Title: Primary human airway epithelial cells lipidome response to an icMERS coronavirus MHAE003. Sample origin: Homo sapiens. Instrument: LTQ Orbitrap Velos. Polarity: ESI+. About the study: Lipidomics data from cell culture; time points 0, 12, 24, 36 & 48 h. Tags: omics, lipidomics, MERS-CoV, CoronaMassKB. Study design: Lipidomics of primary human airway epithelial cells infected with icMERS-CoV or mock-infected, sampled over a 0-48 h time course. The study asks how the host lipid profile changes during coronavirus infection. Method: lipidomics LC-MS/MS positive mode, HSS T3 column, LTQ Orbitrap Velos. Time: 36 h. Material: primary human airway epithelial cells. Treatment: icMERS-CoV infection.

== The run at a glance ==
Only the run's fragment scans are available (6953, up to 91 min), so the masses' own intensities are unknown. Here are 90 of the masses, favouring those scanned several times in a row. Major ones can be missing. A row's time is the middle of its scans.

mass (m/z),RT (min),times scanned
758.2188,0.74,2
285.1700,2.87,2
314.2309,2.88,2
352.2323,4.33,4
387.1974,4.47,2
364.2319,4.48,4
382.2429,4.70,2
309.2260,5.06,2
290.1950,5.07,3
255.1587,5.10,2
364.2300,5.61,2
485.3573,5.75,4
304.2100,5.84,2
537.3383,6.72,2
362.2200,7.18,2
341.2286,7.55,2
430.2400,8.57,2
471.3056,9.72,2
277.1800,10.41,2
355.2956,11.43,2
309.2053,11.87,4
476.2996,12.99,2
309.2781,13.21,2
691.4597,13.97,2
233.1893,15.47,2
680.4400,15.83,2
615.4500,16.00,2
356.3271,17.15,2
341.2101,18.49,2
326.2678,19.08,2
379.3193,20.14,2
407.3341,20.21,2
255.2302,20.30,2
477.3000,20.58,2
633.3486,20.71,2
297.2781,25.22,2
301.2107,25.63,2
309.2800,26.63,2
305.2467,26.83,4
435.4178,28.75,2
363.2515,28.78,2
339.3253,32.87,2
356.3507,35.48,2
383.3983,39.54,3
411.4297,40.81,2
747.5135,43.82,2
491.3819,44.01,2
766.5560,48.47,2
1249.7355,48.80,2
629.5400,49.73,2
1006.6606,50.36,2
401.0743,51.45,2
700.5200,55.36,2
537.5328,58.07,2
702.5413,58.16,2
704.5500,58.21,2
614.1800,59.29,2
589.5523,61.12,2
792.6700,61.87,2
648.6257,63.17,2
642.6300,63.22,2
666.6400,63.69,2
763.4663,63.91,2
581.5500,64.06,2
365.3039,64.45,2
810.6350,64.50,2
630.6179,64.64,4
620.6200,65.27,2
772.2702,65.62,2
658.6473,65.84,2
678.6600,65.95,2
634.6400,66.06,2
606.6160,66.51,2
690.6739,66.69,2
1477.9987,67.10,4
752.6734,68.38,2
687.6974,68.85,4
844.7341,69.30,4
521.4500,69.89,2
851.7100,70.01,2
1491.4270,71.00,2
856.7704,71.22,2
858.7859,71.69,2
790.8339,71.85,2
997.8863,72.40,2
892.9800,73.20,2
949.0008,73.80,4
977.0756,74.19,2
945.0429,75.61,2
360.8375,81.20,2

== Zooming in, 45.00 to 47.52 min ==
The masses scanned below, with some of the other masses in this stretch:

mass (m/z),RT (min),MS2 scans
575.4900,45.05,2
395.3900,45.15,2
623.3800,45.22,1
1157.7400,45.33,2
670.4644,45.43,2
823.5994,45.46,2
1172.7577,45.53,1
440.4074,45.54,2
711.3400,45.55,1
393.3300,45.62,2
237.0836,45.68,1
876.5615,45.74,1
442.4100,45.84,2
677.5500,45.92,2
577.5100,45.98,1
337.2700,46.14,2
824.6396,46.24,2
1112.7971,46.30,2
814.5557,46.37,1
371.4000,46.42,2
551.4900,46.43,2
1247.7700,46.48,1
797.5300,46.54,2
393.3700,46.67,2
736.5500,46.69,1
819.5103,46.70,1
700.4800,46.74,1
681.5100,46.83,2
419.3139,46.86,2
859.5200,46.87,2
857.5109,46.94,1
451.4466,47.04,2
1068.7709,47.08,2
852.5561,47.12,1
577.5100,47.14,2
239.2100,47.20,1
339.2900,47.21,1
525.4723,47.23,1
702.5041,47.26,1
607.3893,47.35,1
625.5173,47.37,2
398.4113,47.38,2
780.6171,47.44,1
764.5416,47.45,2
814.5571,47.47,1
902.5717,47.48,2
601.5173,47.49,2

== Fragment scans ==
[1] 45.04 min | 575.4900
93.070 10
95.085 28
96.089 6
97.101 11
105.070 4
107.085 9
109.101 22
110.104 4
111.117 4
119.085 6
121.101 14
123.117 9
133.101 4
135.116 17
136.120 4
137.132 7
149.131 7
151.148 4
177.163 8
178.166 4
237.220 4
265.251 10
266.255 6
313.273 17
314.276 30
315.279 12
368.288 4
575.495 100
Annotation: Low-mass fragments fit 151.148 C11H19+, 149.131 C11H17+, 137.132 C10H17+, 135.116 C10H15+, 133.101 C10H13+, 123.117 C9H15+, 121.101 C9H13+, 119.085 C9H11+, 111.117 C8H15+, 109.101 C8H13+, 107.085 C8H11+, 105.070 C8H9+, 97.101 C7H13+, 95.085 C7H11+, 93.070 C7H9+.

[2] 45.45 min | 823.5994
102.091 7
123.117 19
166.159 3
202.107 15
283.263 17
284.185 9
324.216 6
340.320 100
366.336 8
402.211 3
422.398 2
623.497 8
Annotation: Low-mass fragments fit 123.117 C9H15+, 102.091 C5H12NO+.

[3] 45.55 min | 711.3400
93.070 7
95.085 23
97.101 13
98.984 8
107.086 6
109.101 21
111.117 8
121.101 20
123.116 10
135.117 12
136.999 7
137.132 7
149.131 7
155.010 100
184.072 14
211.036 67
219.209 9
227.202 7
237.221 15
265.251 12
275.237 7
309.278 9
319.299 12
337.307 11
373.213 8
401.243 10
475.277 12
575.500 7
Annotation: Low-mass fragments fit 137.132 C10H17+, 135.117 C10H15+, 123.116 C9H15+, 121.101 C9H13+, 111.117 C8H15+, 109.101 C8H13+, 97.101 C7H13+, 95.085 C7H11+, 93.070 C7H9+.

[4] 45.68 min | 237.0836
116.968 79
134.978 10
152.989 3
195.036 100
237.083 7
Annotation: Reads as inorganic or metal-containing ion.

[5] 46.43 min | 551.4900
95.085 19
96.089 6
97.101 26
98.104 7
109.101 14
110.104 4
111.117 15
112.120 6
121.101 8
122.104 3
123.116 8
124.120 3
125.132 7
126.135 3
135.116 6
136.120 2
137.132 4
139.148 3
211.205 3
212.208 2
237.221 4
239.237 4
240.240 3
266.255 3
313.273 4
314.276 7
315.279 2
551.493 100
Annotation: Low-mass fragments fit 139.148 C10H19+, 137.132 C10H17+, 135.116 C10H15+, 125.132 C9H17+, 123.116 C9H15+, 121.101 C9H13+, 111.117 C8H15+, 109.101 C8H13+, 97.101 C7H13+, 95.085 C7H11+.

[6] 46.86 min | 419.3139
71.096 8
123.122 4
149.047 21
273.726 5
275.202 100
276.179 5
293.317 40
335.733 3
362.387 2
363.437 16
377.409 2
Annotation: The ion is C26H43O4+. A better scan would help confirm this.

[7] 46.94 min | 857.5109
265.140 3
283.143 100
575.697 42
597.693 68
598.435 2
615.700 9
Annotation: Best ion formula, uncertain: C43H79NaO13P+. A better scan would help confirm this. Much of the strong signal is not assigned to this ion.

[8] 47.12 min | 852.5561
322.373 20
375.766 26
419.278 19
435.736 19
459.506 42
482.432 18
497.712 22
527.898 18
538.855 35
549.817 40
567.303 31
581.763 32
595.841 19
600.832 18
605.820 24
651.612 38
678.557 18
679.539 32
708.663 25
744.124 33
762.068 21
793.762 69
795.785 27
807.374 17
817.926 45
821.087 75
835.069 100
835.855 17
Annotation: Best ion formula, uncertain: C43H83NO13P+. This ion alone may not settle the call. Much of the strong signal is not assigned to this ion.

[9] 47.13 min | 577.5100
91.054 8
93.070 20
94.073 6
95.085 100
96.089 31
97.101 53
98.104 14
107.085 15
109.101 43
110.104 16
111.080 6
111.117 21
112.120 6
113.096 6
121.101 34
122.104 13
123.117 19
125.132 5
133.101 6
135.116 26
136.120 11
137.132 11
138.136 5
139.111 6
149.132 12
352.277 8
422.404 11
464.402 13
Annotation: Low-mass fragments fit 149.132 C11H17+, 139.111 C9H15O+, 137.132 C10H17+, 135.116 C10H15+, 133.101 C10H13+, 125.132 C9H17+, 123.117 C9H15+, 121.101 C9H13+, 113.096 C7H13O+, 111.117 C8H15+, 111.080 C7H11O+, 109.101 C8H13+, 107.085 C8H11+, 97.101 C7H13+, 95.085 C7H11+, 93.070 C7H9+, 91.054 C7H7+.

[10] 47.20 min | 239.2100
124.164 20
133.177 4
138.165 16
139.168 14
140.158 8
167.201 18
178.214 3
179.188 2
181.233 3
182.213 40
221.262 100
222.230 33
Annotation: Best ion formula, uncertain: C14H27N2O+. A better scan would help confirm this. Much of the strong signal is not assigned to this ion.

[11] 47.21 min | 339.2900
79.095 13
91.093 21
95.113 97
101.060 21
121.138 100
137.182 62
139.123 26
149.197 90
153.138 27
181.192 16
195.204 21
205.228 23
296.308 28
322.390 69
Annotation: Low-mass fragments fit 139.123 C8H15N2+, 101.060 C5H9O2+.

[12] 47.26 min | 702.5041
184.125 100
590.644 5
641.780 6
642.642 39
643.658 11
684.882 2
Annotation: Best ion formula, uncertain: C38H73NO8P+. A better scan would help confirm this.

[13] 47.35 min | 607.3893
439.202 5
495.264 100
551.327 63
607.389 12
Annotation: Best ion formula, uncertain: C38H56O4P+.
Peak assignments:
- 439.202: C26H32O4P+
- 495.264: C30H40O4P+
- 551.327: C34H48O4P+
- 607.389: C38H56O4P+ precursor
Chance of each structure for C38H55O4P [M+H]+:
- CC(C)(C)c1ccc(OP(=O)(Oc2ccc(C(C)(C)C)cc2C(C)(C)C)Oc2ccc(C(C)(C)C)cc2C(C)(C)C)cc1 (in silico), p=14%
- not listed, p=86%

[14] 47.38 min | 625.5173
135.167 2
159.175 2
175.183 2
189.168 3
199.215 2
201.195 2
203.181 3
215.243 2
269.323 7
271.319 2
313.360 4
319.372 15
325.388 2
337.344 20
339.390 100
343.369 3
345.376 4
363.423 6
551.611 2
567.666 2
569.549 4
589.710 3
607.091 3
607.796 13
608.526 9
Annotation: The ion is C41H69O4+. A better scan would help confirm this. Much of the strong signal is not assigned to this ion.

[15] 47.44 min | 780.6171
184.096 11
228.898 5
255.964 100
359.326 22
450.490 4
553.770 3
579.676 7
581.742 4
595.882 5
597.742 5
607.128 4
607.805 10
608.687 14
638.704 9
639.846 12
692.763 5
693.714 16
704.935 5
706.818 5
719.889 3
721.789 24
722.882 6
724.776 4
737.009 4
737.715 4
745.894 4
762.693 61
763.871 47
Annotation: The ion is C42H86NO11+. A better scan would help confirm this. Much of the strong signal is not assigned to this ion.

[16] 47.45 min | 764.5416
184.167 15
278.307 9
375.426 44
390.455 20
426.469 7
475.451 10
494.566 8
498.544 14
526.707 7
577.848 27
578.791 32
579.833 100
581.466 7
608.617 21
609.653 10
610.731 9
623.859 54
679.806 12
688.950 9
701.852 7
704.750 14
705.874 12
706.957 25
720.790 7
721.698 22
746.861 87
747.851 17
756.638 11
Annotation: Best ion formula, uncertain: C40H79NO10P+. A better scan would help confirm this. Much of the strong signal is not assigned to this ion.

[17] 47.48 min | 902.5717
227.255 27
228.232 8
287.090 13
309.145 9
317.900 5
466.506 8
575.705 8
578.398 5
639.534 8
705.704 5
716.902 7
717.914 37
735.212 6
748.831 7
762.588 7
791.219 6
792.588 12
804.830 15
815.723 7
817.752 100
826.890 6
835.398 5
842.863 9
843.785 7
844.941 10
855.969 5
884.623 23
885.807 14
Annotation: Best ion formula, uncertain: C47H85NO13P+.

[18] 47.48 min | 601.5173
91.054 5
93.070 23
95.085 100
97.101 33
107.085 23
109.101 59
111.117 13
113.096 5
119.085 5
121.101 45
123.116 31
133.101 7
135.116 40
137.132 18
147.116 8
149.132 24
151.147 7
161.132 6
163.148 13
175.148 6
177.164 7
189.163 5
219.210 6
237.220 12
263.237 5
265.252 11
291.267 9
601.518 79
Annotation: Likely formula C39H70O5 ([M+H-H2O]+, ion C39H69O4+).
Peak assignments:
- 91.054: C7H7+
- 93.070: C7H9+
- 95.085: C7H11+
- 97.101: C7H13+
- 107.085: C8H11+
- 109.101: C8H13+
- 111.117: C8H15+
- 113.096: C7H13O+
- 119.085: C9H11+
- 121.101: C9H13+
- 123.116: C9H15+
- 133.101: C10H13+
- 135.116: C10H15+
- 137.132: C10H17+
- 147.116: C11H15+
- 149.132: C11H17+
- 151.147: C11H19+
- 161.132: C12H17+
- 163.148: C12H19+
- 175.148: C13H19+
- 177.164: C13H21+
- 189.163: C14H21+
- 219.210: C16H27+
- 237.220: C16H29O+
- 263.237: C18H31O+
- 265.252: C18H33O+
- 291.267: C20H35O+
- 601.518: C39H69O4+ precursor

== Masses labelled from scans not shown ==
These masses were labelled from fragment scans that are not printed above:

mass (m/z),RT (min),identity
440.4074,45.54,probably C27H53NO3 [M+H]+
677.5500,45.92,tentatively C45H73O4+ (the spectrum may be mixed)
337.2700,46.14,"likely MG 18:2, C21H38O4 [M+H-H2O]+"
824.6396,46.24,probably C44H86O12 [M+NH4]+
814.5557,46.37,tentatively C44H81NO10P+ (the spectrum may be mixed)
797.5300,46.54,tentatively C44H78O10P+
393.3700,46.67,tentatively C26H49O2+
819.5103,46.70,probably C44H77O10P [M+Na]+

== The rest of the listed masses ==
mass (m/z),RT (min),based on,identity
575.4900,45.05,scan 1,unassigned
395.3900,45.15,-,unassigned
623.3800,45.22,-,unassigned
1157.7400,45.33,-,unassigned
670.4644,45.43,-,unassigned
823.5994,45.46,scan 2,unassigned
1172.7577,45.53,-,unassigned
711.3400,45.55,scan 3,unassigned
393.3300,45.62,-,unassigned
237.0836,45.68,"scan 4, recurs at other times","probably an inorganic or metal-containing ion (perhaps background, or a peak's tail)"
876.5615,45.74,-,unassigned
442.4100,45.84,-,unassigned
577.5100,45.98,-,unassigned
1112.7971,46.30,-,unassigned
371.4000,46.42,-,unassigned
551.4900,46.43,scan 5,unassigned
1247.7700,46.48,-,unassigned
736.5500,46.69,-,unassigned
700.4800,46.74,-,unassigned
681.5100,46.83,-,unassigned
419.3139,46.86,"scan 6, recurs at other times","probably C26H43O4+ (perhaps background, or a peak's tail)"
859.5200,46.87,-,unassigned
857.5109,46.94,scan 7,tentatively C43H79NaO13P+ (the spectrum may be mixed)
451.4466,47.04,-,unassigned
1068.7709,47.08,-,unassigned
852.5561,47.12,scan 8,tentatively C43H83NO13P+ (the spectrum may be mixed)
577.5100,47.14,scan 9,unassigned
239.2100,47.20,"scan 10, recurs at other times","tentatively C14H27N2O+ (the spectrum may be mixed) (perhaps background, or a peak's tail)"
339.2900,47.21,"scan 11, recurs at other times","unassigned (perhaps background, or a peak's tail)"
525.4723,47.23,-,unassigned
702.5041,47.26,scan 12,tentatively C38H73NO8P+
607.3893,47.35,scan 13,tentatively C38H56O4P+
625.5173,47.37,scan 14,probably C41H69O4+ (the spectrum may be mixed)
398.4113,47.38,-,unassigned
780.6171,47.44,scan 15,probably C42H86NO11+ (the spectrum may be mixed)
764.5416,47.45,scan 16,tentatively C40H79NO10P+ (the spectrum may be mixed)
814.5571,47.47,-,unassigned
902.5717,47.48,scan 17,tentatively C47H85NO13P+
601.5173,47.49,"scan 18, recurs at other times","probably C39H70O5 [M+H-H2O]+ (perhaps background, or a peak's tail)"